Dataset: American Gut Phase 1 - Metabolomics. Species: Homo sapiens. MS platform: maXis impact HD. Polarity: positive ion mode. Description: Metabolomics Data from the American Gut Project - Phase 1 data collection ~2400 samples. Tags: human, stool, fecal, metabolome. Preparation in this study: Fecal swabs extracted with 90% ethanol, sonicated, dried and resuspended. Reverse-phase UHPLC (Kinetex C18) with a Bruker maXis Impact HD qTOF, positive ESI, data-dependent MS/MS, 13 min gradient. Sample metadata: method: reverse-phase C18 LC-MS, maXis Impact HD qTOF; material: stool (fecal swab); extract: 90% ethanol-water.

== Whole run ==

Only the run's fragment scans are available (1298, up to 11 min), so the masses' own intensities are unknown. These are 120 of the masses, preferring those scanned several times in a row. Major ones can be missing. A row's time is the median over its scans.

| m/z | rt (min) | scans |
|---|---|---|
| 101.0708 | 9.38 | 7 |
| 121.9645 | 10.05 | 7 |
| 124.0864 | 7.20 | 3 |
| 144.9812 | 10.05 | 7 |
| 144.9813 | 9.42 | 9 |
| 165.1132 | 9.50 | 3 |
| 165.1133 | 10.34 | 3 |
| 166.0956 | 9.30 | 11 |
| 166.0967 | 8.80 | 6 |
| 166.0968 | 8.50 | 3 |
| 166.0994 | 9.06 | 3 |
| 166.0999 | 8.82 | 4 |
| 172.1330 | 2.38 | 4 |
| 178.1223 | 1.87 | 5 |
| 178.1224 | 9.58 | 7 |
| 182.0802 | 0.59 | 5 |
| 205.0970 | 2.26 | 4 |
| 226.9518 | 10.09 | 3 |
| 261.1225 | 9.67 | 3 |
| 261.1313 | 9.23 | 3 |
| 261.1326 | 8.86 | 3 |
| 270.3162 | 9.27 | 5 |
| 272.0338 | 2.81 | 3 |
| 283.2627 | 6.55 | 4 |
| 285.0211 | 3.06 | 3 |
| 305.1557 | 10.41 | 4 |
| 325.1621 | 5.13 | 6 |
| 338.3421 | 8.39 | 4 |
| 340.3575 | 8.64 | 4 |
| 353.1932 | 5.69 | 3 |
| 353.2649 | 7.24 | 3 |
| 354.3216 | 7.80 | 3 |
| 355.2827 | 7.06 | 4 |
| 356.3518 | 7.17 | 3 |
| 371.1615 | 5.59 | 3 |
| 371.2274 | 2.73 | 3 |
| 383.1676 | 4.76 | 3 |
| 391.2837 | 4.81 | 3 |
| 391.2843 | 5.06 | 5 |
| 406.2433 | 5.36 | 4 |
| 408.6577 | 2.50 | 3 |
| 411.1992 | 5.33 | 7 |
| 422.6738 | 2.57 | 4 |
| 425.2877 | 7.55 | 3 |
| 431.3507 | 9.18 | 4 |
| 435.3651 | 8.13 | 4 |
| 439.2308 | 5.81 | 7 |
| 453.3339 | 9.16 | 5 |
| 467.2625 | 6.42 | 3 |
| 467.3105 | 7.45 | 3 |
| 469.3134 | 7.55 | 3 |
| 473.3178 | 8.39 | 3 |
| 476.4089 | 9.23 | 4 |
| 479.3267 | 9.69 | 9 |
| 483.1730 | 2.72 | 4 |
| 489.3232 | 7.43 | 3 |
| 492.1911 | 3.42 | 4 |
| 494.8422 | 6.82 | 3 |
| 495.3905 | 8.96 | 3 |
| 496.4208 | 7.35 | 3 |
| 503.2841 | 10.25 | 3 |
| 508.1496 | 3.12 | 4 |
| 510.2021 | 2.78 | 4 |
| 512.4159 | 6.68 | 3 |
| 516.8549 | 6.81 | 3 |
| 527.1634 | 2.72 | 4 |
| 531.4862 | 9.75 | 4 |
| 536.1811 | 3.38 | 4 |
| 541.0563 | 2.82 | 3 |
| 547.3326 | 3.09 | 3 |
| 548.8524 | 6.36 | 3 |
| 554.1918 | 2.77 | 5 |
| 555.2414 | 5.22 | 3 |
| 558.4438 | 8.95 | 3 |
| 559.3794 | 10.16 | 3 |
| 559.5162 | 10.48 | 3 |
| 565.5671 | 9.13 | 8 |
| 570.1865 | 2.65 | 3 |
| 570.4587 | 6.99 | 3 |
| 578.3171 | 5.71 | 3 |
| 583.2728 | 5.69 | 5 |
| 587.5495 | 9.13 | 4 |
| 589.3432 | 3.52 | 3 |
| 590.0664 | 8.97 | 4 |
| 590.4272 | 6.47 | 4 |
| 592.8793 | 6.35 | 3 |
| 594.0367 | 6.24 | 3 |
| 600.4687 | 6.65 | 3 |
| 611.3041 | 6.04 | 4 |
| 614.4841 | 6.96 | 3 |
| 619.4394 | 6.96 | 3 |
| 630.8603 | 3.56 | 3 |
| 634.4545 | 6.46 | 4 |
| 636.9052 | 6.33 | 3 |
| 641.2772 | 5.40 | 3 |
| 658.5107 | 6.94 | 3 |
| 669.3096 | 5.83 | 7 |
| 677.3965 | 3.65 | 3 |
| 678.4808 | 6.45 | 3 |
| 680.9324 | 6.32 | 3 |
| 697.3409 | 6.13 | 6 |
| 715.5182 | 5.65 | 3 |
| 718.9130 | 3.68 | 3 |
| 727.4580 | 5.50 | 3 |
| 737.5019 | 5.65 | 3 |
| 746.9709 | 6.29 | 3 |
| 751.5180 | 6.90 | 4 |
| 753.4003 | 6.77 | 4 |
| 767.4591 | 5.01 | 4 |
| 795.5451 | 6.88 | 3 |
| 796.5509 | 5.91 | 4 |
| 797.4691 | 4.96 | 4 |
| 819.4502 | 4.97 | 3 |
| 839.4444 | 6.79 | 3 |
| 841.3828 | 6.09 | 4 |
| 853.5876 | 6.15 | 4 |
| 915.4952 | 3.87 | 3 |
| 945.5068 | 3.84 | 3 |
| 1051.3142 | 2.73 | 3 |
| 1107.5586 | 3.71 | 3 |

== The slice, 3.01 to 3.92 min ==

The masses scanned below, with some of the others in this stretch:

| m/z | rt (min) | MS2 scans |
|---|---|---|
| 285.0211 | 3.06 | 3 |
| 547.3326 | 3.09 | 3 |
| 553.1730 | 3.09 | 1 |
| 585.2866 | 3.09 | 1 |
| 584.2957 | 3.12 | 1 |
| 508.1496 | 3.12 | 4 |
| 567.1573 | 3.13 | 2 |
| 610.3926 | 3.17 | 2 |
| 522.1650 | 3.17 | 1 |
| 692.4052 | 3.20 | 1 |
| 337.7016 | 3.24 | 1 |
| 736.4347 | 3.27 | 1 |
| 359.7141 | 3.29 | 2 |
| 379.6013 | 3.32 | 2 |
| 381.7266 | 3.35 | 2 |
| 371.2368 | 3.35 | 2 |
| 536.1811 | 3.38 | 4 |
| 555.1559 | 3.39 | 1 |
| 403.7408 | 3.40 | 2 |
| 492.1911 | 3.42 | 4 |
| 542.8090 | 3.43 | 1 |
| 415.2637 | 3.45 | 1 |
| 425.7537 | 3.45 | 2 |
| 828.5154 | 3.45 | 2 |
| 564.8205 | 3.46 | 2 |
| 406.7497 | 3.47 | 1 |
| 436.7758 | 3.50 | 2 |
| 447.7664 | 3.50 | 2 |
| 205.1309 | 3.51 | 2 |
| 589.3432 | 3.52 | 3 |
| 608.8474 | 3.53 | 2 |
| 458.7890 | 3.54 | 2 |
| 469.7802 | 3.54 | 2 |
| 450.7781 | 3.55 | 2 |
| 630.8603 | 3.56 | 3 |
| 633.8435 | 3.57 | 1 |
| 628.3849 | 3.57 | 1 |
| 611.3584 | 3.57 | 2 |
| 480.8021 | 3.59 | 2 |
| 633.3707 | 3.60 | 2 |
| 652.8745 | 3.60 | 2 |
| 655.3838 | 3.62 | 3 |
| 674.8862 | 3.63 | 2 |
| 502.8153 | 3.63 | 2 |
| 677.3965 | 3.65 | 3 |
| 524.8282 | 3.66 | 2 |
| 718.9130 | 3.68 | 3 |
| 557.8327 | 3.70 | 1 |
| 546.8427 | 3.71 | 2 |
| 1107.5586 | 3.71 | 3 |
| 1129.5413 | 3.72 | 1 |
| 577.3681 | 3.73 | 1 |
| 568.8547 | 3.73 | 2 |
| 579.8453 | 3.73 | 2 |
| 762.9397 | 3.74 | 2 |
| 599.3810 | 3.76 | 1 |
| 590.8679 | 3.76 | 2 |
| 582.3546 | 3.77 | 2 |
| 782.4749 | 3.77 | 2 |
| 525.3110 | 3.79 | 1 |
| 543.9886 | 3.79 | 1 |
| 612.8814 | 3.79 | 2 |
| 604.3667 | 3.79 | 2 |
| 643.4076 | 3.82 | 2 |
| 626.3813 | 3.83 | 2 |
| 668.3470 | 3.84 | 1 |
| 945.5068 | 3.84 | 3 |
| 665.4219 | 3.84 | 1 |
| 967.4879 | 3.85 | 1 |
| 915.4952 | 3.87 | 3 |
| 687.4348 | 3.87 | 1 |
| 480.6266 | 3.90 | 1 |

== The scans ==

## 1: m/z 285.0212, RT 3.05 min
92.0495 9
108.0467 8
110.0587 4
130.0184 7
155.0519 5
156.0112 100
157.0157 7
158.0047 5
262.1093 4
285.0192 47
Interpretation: [M+H]+ of C10H9ClN4O2S, probably Sulfachloropyridazine, Nc1ccc(S(=O)(=O)Nc2ccc(Cl)nn2)cc1. Confidence 0.86. Likely class: Benzene and substituted derivatives.
Assigned peaks:
  m/z 92.0495 C6H6N+
  m/z 156.0112 C6H6NO2S+
  m/z 285.0192 C10H10ClN4O2S+ precursor
Chance of each structure for C10H9ClN4O2S [M+H]+:
  Sulfachloropyridazine, Nc1ccc(S(=O)(=O)Nc2ccc(Cl)nn2)cc1, p=0.86
  Sulfaclozine, Nc1ccc(S(=O)(=O)Nc2cncc(Cl)n2)cc1, p=0.04
  not listed, p=0.10

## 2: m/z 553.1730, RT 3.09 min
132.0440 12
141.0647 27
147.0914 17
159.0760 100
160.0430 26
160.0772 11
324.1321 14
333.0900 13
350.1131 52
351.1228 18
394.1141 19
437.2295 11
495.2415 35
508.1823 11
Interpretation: Fragments with one fitting formula: 159.0760 C6H11N2O3+, 147.0914 C9H11N2+, 141.0647 C6H9N2O2+.

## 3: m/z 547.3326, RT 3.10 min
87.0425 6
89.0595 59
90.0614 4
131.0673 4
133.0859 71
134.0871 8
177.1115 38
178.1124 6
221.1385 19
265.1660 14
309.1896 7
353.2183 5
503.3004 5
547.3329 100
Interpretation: Tentatively dodecaethylene glycol, OCCOCCOCCOCCOCCOCCOCCOCCOCCOCCOCCOCCO (C24H50O13, [M+H]+). Confidence 0.70.
Assigned peaks:
  m/z 89.0595 C4H9O2+
  m/z 133.0859 C6H13O3+
  m/z 177.1115 C8H17O4+
  m/z 221.1385 C10H21O5+
  m/z 309.1896 C14H29O7+
  m/z 353.2183 C16H33O8+
  m/z 547.3329 C24H51O13+ precursor
Chance of each structure for C24H50O13 [M+H]+:
  dodecaethylene glycol, OCCOCCOCCOCCOCCOCCOCCOCCOCCOCCOCCOCCO, p=0.70
  not listed, p=0.30

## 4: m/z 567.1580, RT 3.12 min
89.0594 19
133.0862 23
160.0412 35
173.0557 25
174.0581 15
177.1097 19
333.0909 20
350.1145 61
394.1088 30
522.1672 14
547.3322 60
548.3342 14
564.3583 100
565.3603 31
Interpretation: Fragments with one fitting formula: 133.0862 C6H13O3+, 89.0594 C4H9O2+.

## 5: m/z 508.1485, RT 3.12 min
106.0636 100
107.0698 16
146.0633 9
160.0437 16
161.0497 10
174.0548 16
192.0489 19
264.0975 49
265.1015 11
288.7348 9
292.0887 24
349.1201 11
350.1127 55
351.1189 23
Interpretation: Best ion formula, uncertain: C21H26N5O8S+. Confidence 0.56.
Assigned peaks:
  m/z 146.0633 C6H12NOS+
  m/z 161.0497 C4H9N4OS+
  m/z 174.0548 C10H8NO2+
  m/z 264.0975 C12H14N3O4+
  m/z 349.1201 C17H21N2O4S+
Chance of each structure for C21H25N5O8S [M+H]+:
  CC1(C)SC2C(NC(=O)C(NC(=O)NCCNC(=O)C(=O)O)c3ccccc3)C(=O)N2C1C(=O)O (in silico), p=0.11
  not listed, p=0.89

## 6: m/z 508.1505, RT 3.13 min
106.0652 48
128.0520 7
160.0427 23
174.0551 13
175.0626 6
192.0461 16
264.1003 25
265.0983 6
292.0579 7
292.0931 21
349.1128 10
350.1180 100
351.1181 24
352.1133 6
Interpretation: C21H26N5O8S+; most likely C21H25N5O8S as [M+H]+. No structure assigned. Confidence 0.74.
Assigned peaks:
  m/z 106.0652 C7H8N+
  m/z 128.0520 C6H10NS+
  m/z 160.0427 C6H10NO2S+
  m/z 174.0551 C10H8NO2+
  m/z 192.0461 C8H8N4S+•
  m/z 292.0579 C9H14N3O6S+
  m/z 351.1181 C16H19N2O7+
  m/z 352.1133 C15H18N3O7+
Chance of each structure for C21H25N5O8S [M+H]+:
  CC1(C)SC2C(NC(=O)C(NC(=O)NCCNC(=O)C(=O)O)c3ccccc3)C(=O)N2C1C(=O)O (in silico), p=0.13
  not listed, p=0.87

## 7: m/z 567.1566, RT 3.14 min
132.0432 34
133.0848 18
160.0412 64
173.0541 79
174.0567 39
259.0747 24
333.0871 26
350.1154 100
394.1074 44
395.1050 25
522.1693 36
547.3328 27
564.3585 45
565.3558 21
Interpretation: Unassigned.

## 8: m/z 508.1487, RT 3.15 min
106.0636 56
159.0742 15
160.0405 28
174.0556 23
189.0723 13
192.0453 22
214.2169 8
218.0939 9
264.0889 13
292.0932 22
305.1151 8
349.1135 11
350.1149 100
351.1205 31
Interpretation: C21H26N5O8S+; most likely C21H25N5O8S as [M+H]+. No structure assigned. Confidence 0.74.
Assigned peaks:
  m/z 174.0556 C10H8NO2+
  m/z 189.0723 C12H13S+
  m/z 349.1135 C15H17N4O6+
Chance of each structure for C21H25N5O8S [M+H]+:
  CC1(C)SC2C(NC(=O)C(NC(=O)NCCNC(=O)C(=O)O)c3ccccc3)C(=O)N2C1C(=O)O (in silico), p=0.20
  not listed, p=0.80

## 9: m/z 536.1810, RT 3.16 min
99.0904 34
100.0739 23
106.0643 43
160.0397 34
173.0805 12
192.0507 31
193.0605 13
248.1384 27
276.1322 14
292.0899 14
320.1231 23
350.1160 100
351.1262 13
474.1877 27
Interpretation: Best ion formula, uncertain: C23H30N5O8S+. Confidence 0.64.
Assigned peaks:
  m/z 106.0643 C7H8N+
  m/z 160.0397 C9H6NO2+
  m/z 173.0805 C8H13O4+
  m/z 193.0605 C9H9N2O3+
  m/z 248.1384 C13H18N3O2+
  m/z 276.1322 C14H18N3O3+
  m/z 350.1160 C16H20N3O4S+
  m/z 474.1877 C23H28N3O8+ loss of H2N2S

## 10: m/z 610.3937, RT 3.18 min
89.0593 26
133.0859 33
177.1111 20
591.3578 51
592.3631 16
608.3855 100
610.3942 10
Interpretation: Fragments with one fitting formula: 133.0859 C6H13O3+, 89.0593 C4H9O2+.

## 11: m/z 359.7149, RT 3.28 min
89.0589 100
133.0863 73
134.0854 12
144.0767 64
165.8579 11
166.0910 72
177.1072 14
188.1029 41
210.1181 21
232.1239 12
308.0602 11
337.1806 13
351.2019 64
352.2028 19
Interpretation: Fragments with one fitting formula: 133.0863 C6H13O3+, 89.0589 C4H9O2+.

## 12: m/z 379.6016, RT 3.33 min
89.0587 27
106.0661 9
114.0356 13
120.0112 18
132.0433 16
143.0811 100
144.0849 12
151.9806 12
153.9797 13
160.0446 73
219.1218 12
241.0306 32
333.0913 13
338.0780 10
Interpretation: Fragments with one fitting formula: 143.0811 C6H11N2O2+, 89.0587 C4H9O2+.

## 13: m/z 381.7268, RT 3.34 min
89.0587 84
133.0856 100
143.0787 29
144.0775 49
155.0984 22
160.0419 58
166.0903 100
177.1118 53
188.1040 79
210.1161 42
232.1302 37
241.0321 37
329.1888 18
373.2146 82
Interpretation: Fragments with one fitting formula: 89.0587 C4H9O2+.

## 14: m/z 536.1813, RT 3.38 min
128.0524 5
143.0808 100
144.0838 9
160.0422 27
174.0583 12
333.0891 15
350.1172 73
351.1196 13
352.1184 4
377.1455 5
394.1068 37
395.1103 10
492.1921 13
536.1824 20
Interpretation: [M+H]+ of C23H29N5O8S; probably CCN1CCN(C(=O)NC(C(=O)NC(C(=O)O)C2NC(C(=O)O)C(C)(C)S2)c2ccccc2)C(=O)C1=O or a near isomer. Confidence 0.75.
Assigned peaks:
  m/z 128.0524 C6H10NS+
  m/z 143.0808 C6H11N2O2+
  m/z 160.0422 C6H10NO2S+
  m/z 174.0583 C7H12NO2S+
  m/z 333.0891 C16H17N2O4S+
  m/z 350.1172 C16H20N3O4S+
  m/z 377.1455 C17H21N4O6+
  m/z 394.1068 C17H20N3O6S+
  m/z 492.1921 C22H30N5O6S+ loss of CO2
  m/z 536.1824 C23H30N5O8S+ precursor

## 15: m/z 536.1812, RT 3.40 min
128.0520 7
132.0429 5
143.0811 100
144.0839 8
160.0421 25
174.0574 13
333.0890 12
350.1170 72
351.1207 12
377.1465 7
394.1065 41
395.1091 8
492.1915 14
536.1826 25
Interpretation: [M+H]+ of C23H29N5O8S; probably CCN1CCN(C(=O)NC(C(=O)NC(C(=O)O)C2NC(C(=O)O)C(C)(C)S2)c2ccccc2)C(=O)C1=O or a near isomer. Confidence 0.75.
Assigned peaks:
  m/z 128.0520 C6H10NS+
  m/z 143.0811 C6H11N2O2+
  m/z 160.0421 C6H10NO2S+
  m/z 174.0574 C7H12NO2S+
  m/z 333.0890 C16H17N2O4S+
  m/z 350.1170 C16H20N3O4S+
  m/z 394.1065 C17H20N3O6S+
  m/z 492.1915 C22H30N5O6S+ loss of CO2
  m/z 536.1826 C23H30N5O8S+ precursor

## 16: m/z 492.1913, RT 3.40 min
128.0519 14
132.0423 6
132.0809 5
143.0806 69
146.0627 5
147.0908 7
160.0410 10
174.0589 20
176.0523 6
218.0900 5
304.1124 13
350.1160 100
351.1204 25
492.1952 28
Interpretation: [M+H]+ of C22H29N5O6S, probably CCN1CCN(C(=O)NC(C(=O)NCC2NC(C(=O)O)C(C)(C)S2)c2ccccc2)C(=O)C1=O. Confidence 0.75.
Assigned peaks:
  m/z 128.0519 C6H10NS+
  m/z 132.0809 C9H10N+
  m/z 143.0806 C6H11N2O2+
  m/z 146.0627 C6H12NOS+
  m/z 147.0908 C9H11N2+
  m/z 174.0589 C7H12NO2S+
  m/z 176.0523 C10H10NS+
  m/z 350.1160 C16H20N3O4S+
  m/z 492.1952 C22H30N5O6S+ precursor
Chance of each structure for C22H29N5O6S [M+H]+:
  CCN1CCN(C(=O)NC(C(=O)NCC2NC(C(=O)O)C(C)(C)S2)c2ccccc2)C(=O)C1=O, p=0.75
  not listed, p=0.25

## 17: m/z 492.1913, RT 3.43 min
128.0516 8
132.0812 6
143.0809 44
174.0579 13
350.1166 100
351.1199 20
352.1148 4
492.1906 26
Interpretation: [M+H]+ of C22H29N5O6S, probably CCN1CCN(C(=O)NC(C(=O)NCC2NC(C(=O)O)C(C)(C)S2)c2ccccc2)C(=O)C1=O. Confidence 0.77. Likely class: Carboxylic acids and derivatives.
Assigned peaks:
  m/z 128.0516 C6H10NS+
  m/z 132.0812 C9H10N+
  m/z 143.0809 C6H11N2O2+
  m/z 174.0579 C7H12NO2S+
  m/z 350.1166 C16H20N3O4S+
  m/z 492.1906 C22H30N5O6S+ precursor
Chance of each structure for C22H29N5O6S [M+H]+:
  CCN1CCN(C(=O)NC(C(=O)NCC2NC(C(=O)O)C(C)(C)S2)c2ccccc2)C(=O)C1=O, p=0.77
  not listed, p=0.23

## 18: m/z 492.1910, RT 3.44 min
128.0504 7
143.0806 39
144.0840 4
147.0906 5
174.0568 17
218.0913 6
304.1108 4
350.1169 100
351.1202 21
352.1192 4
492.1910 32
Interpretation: [M+H]+ of C22H29N5O6S, probably CCN1CCN(C(=O)NC(C(=O)NCC2NC(C(=O)O)C(C)(C)S2)c2ccccc2)C(=O)C1=O. Confidence 0.77. Likely class: Carboxylic acids and derivatives.
Assigned peaks:
  m/z 143.0806 C6H11N2O2+
  m/z 147.0906 C9H11N2+
  m/z 218.0913 C11H12N3O2+
  m/z 304.1108 C15H18N3O2S+
  m/z 350.1169 C16H20N3O4S+
  m/z 492.1910 C22H30N5O6S+ precursor
Chance of each structure for C22H29N5O6S [M+H]+:
  CCN1CCN(C(=O)NC(C(=O)NCC2NC(C(=O)O)C(C)(C)S2)c2ccccc2)C(=O)C1=O, p=0.77
  not listed, p=0.23

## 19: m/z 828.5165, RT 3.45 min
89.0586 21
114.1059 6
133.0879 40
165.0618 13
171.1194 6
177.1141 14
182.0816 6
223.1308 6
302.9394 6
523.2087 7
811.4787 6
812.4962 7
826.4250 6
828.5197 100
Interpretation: Best ion formula, uncertain: C36H78NO19+. This scan alone may not settle the call.

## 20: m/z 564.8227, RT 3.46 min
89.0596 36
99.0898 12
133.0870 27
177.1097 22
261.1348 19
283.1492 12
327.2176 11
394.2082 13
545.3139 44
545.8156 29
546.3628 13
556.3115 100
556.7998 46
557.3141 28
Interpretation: Fragments with one fitting formula: 89.0596 C4H9O2+.

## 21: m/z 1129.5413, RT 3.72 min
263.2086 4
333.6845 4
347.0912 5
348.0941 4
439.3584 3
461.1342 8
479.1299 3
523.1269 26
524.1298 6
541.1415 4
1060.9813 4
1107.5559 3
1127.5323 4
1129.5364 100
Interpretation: Ion formula C53H86NaO24+; adduct and structure open. This ion alone may not settle the call.

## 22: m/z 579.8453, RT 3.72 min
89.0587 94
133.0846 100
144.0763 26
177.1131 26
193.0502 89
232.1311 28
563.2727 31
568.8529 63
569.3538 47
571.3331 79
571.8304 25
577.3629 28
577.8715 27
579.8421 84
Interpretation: Fragments with one fitting formula: 144.0763 C5H10N3O2+, 89.0587 C4H9O2+.

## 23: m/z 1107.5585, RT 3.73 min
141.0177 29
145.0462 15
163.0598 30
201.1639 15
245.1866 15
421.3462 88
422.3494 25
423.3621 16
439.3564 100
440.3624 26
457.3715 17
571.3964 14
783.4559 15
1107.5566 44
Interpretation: [M+H]+ of C53H86O24; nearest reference OC1C(O)C(CO)OC(OC2C(O)COC(OC3C(O)C(C)(C)CC4C5=CCC6C7(C)CCC(OC8OC(C(=O)O)C(O)C(O)C8OC8OC(CO)C(O)C(O)C8O)C(C)(CO)C7CCC6(C)C5(C)CCC43C)C2O)C1O, or a close isomer.
Assigned peaks:
  m/z 141.0177 C6H5O4+
  m/z 163.0598 C6H11O5+
  m/z 201.1639 C15H21+
  m/z 421.3462 C30H45O+
  m/z 423.3621 C30H47O+
  m/z 439.3564 C30H47O2+
  m/z 1107.5566 C53H87O24+ precursor

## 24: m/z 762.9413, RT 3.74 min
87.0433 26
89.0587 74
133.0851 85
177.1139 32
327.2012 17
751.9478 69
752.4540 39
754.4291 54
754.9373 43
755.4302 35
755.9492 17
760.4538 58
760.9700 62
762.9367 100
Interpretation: Fragments with one fitting formula: 89.0587 C4H9O2+, 87.0433 C4H7O2+.

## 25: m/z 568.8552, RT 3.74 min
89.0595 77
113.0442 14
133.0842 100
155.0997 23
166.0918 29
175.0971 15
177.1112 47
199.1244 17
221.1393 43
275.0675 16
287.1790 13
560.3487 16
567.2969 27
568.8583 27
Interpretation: Fragments with one fitting formula: 89.0595 C4H9O2+.

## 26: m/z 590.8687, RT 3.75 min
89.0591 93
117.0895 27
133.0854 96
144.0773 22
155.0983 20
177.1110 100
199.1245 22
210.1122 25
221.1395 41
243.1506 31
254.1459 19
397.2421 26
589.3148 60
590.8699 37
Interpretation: Fragments with one fitting formula: 89.0591 C4H9O2+.

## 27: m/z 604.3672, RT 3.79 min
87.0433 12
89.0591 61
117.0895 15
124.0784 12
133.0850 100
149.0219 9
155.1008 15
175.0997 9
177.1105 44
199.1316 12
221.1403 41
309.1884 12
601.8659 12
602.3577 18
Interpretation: Best ion formula, uncertain: C30H54NO11+. This scan alone may not settle the call. Confidence 0.83.
Assigned peaks:
  m/z 87.0433 C4H7O2+
  m/z 89.0591 C4H9O2+
  m/z 133.0850 C6H13O3+
  m/z 199.1316 C11H19O3+
  m/z 221.1403 C13H19NO2+•
  m/z 309.1884 C14H29O7+

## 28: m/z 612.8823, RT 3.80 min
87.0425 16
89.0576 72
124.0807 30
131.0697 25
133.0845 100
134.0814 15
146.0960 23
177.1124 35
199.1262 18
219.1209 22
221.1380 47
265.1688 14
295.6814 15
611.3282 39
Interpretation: Fragments with one fitting formula: 146.0960 C10H12N+, 134.0814 C5H12NO3+.

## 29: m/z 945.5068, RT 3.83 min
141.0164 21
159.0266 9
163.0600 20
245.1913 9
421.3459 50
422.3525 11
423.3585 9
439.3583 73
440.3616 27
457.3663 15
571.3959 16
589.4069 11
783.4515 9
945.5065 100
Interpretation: C47H77O19+; most likely C47H76O19 as [M+H]+. No structure assigned. Confidence 0.97.
Assigned peaks:
  m/z 163.0600 C6H11O5+
  m/z 421.3459 C30H45O+
  m/z 422.3525 C30H46O+•
  m/z 439.3583 C30H47O2+
  m/z 457.3663 C30H49O3+
  m/z 571.3959 C35H55O6+
  m/z 589.4069 C35H57O7+
  m/z 783.4515 C41H67O14+
  m/z 945.5065 C47H77O19+ precursor
Chance of each structure for C47H76O19 [M+H]+:
  Kudzusaponin SA2, CC1(C)CC2C3=CCC4C5(C)CCC(OC6OC(C(=O)O)C(O)C(O)C6OC6OC(CO)C(O)C(O)C6O)C(C)(CO)C5CCC4(C)C3(C)CCC2(C)C(OC2OCC(O)C(O)C2O)C1O, p=0.20
  CC1(C)CC2C3=CCC4C5(C)CCC(OC6OC(C(=O)O)C(O)C(O)C6OC6OC(CO)C(O)C(O)C6O)C(C)(CO)C5CCC4(C)C3(C)CCC2(C)C(O)C1OC1OCC(O)C(O)C1O, p=0.03
  not listed, p=0.77

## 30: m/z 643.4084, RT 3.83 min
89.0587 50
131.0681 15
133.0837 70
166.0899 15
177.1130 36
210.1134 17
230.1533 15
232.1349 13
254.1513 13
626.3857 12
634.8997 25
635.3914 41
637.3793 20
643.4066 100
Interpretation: Best ion formula, uncertain: C34H59O11+. This scan alone may not settle the call.

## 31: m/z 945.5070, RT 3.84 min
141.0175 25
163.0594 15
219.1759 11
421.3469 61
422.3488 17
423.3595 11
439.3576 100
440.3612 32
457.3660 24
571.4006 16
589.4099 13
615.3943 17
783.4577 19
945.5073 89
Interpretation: C47H77O19+; most likely C47H76O19 as [M+H]+. No structure assigned. Confidence 0.96.
Assigned peaks:
  m/z 141.0175 C6H5O4+
  m/z 163.0594 C6H11O5+
  m/z 421.3469 C30H45O+
  m/z 423.3595 C30H47O+
  m/z 439.3576 C30H47O2+
  m/z 457.3660 C30H49O3+
  m/z 589.4099 C35H57O7+
  m/z 615.3943 C29H59O13+
  m/z 945.5073 C47H77O19+ precursor
Chance of each structure for C47H76O19 [M+H]+:
  Kudzusaponin SA2, CC1(C)CC2C3=CCC4C5(C)CCC(OC6OC(C(=O)O)C(O)C(O)C6OC6OC(CO)C(O)C(O)C6O)C(C)(CO)C5CCC4(C)C3(C)CCC2(C)C(OC2OCC(O)C(O)C2O)C1O, p=0.20
  CC1(C)CC2C3=CCC4C5(C)CCC(OC6OC(C(=O)O)C(O)C(O)C6OC6OC(CO)C(O)C(O)C6O)C(C)(CO)C5CCC4(C)C3(C)CCC2(C)C(O)C1OC1OCC(O)C(O)C1O, p=0.03
  not listed, p=0.77

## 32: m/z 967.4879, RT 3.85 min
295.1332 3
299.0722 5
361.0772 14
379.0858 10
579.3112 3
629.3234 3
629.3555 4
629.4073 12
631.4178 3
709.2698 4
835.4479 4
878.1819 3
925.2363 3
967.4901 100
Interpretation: Elutes with scan 29, and together they fit one molecule, C47H76O19, as [M+H]+ there and [M+Na]+ here. So this ion is probably C47H76NaO19+.
Assigned peaks:
  m/z 295.1332 C19H19O3+
  m/z 299.0722 C11H16NaO8+
  m/z 361.0772 C14H17O11+
  m/z 579.3112 C29H48NaO10+
  m/z 629.3555 C32H53O12+
  m/z 709.2698 C32H46NaO16+
  m/z 967.4901 C47H76NaO19+ precursor
Chance of each structure for C47H76O19 [M+Na]+:
  Kudzusaponin SA2, CC1(C)CC2C3=CCC4C5(C)CCC(OC6OC(C(=O)O)C(O)C(O)C6OC6OC(CO)C(O)C(O)C6O)C(C)(CO)C5CCC4(C)C3(C)CCC2(C)C(OC2OCC(O)C(O)C2O)C1O, p=0.22
  not listed, p=0.78

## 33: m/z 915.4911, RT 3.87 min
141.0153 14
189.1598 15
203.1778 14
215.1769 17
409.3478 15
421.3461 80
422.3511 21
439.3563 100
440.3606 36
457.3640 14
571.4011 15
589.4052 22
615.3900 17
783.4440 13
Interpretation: C46H75O18+; most likely C46H74O18 as [M+H]+. No structure assigned. Confidence 0.94.
Assigned peaks:
  m/z 203.1778 C15H23+
  m/z 409.3478 C29H45O+
  m/z 421.3461 C30H45O+
  m/z 439.3563 C30H47O2+
  m/z 457.3640 C30H49O3+
  m/z 589.4052 C35H57O7+

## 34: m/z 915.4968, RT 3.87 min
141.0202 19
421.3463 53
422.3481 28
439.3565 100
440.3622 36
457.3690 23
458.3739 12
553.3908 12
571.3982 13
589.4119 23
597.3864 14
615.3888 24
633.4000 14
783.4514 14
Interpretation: C46H75O18+; most likely C46H74O18 as [M+H]+. No structure assigned. Confidence 0.86.
Assigned peaks:
  m/z 421.3463 C30H45O+
  m/z 439.3565 C30H47O2+
  m/z 457.3690 C30H49O3+
  m/z 458.3739 C30H50O3+•
  m/z 571.3982 C35H55O6+
  m/z 589.4119 C35H57O7+
  m/z 597.3864 C29H57O12+
  m/z 615.3888 C36H55O8+
  m/z 633.4000 C36H57O9+
  m/z 783.4514 C41H67O14+

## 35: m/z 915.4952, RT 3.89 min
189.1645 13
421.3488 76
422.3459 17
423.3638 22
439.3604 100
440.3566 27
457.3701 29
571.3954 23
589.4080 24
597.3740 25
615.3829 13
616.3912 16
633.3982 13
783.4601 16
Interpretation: Best ion formula, uncertain: C46H75O18+. This scan alone may not settle the call.

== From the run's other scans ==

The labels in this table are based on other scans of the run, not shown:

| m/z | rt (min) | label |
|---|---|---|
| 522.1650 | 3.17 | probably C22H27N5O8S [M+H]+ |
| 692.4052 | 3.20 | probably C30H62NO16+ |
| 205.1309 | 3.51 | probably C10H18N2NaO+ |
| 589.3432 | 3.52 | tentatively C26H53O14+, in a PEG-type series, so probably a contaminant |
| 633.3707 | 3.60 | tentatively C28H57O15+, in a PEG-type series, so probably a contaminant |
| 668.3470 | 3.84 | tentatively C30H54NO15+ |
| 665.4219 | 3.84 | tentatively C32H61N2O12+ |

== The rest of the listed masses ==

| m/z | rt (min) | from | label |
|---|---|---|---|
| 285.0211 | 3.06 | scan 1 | likely Sulfachloropyridazine, C10H9ClN4O2S [M+H]+, often an added standard |
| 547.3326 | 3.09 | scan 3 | tentatively dodecaethylene glycol, C24H50O13 [M+H]+, usually a lab contaminant |
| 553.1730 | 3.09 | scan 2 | unlabelled |
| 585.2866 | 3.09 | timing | probably [M+K]+ of the molecule that gives 547.3326 (tentatively dodecaethylene glycol), usually a lab contaminant |
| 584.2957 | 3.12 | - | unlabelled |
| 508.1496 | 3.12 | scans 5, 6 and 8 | probably C21H25N5O8S [M+H]+ |
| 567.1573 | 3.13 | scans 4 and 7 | unlabelled |
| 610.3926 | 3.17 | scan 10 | unlabelled |
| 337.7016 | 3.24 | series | probably an ethoxylated polymer, one of a series with steps of C2H4O |
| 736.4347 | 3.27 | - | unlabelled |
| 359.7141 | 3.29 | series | probably an ethoxylated polymer, one of a series with steps of C2H4O |
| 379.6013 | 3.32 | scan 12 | unlabelled |
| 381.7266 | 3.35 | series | probably an ethoxylated polymer, one of a series with steps of C2H4O |
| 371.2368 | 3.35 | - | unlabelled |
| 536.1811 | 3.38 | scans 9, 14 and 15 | likely CCN1CCN(C(=O)NC(C(=O)NC(C(=O)O)C2NC(C(=O)O)C(C)(C)S2)c2ccccc2)C(=O)C1=O or an isomer, C23H29N5O8S [M+H]+ |
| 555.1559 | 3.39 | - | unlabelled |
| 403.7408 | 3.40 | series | probably an ethoxylated polymer, one of a series with steps of C2H4O |
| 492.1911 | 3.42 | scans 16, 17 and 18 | likely CCN1CCN(C(=O)NC(C(=O)NCC2NC(C(=O)O)C(C)(C)S2)c2ccccc2)C(=O)C1=O, C22H29N5O6S [M+H]+ |
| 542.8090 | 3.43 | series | probably an ethoxylated polymer, one of a series with steps of C2H4O |
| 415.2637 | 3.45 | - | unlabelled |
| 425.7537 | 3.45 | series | probably an ethoxylated polymer, one of a series with steps of C2H4O |
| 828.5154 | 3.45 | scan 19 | tentatively C36H78NO19+ |
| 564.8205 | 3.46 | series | probably an ethoxylated polymer, one of a series with steps of C2H4O |
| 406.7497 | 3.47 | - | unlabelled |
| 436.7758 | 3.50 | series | probably an ethoxylated polymer, one of a series with steps of C2H4O |
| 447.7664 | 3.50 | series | probably an ethoxylated polymer, one of a series with steps of C2H4O |
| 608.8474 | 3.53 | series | probably an ethoxylated polymer, one of a series with steps of C2H4O |
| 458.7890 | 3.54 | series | probably an ethoxylated polymer, one of a series with steps of C2H4O |
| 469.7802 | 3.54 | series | probably an ethoxylated polymer, one of a series with steps of C2H4O |
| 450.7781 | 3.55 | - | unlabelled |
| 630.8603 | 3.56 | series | probably an ethoxylated polymer, one of a series with steps of C2H4O |
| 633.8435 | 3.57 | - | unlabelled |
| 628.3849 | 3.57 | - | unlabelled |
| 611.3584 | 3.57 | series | probably an ethoxylated polymer, one of a series with steps of C2H4O |
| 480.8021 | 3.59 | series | probably an ethoxylated polymer, one of a series with steps of C2H4O |
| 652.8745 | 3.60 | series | probably an ethoxylated polymer, one of a series with steps of C2H4O |
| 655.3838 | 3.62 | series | probably an ethoxylated polymer, one of a series with steps of C2H4O |
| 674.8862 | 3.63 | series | probably an ethoxylated polymer, one of a series with steps of C2H4O |
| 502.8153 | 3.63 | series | probably an ethoxylated polymer, one of a series with steps of C2H4O |
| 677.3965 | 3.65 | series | probably an ethoxylated polymer, one of a series with steps of C2H4O |
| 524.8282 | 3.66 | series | probably an ethoxylated polymer, one of a series with steps of C2H4O |
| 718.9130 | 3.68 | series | probably an ethoxylated polymer, one of a series with steps of C2H4O |
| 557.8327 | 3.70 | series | probably an ethoxylated polymer, one of a series with steps of C2H4O |
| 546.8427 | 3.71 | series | probably an ethoxylated polymer, one of a series with steps of C2H4O |
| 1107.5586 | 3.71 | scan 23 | tentatively CC1(C)CC2C3=CCC4C5(C)CCC(OC6OC(C(=O)O)C(O)C(O)C6OC6OC(CO)C(O)C(O)C6O)C(C)(CO)C5CCC4(C)C3(C)CCC2(C)C(OC2OCC(O)C(OC3OC(CO)C(O)C(O)C3O)C2O)C1O or an isomer, C53H86O24 [M+H]+ |
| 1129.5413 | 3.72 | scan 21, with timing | probably [M+Na]+ of the molecule that gives 1107.5586 (C53H86O24) |
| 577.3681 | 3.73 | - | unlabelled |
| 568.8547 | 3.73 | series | probably an ethoxylated polymer, one of a series with steps of C2H4O |
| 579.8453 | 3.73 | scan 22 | unlabelled |
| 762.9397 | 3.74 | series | probably an ethoxylated polymer, one of a series with steps of C2H4O |
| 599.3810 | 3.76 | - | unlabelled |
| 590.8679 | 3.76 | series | probably an ethoxylated polymer, one of a series with steps of C2H4O |
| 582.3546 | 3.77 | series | probably an ethoxylated polymer, one of a series with steps of C2H4O |
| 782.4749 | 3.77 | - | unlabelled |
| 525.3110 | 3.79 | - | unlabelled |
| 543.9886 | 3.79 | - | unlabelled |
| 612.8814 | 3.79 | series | probably an ethoxylated polymer, one of a series with steps of C2H4O |
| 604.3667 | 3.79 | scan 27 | tentatively C30H54NO11+, in a PEG-type series, so probably a contaminant |
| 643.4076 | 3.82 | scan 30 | tentatively C34H59O11+ |
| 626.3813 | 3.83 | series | probably an ethoxylated polymer, one of a series with steps of C2H4O |
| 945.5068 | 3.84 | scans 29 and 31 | probably C47H76O19 [M+H]+ |
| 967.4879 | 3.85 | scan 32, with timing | probably [M+Na]+ of the molecule that gives 945.5068 (C47H76O19) |
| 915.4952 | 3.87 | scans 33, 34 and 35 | probably C46H74O18 [M+H]+ |
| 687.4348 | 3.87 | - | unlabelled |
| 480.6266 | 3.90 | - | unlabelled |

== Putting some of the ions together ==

- At 3.09 min, 2 masses probably come from one molecule, tentatively dodecaethylene glycol (C24H50O13), usually a lab contaminant: 547.3326 [M+H]+ and 585.2866 [M+K]+.
- At 3.71 min, 2 masses probably come from one molecule, tentatively CC1(C)CC2C3=CCC4C5(C)CCC(OC6OC(C(=O)O)C(O)C(O)C6OC6OC(CO)C(O)C(O)C6O)C(C)(CO)C5CCC4(C)C3(C)CCC2(C)C(OC2OCC(O)C(OC3OC(CO)C(O)C(O)C3O)C2O)C1O or an isomer (C53H86O24): 1107.5586 [M+H]+ and 1129.5413 [M+Na]+.
- At 3.84 min, 2 masses probably come from one molecule, C47H76O19: 945.5068 [M+H]+ and 967.4879 [M+Na]+.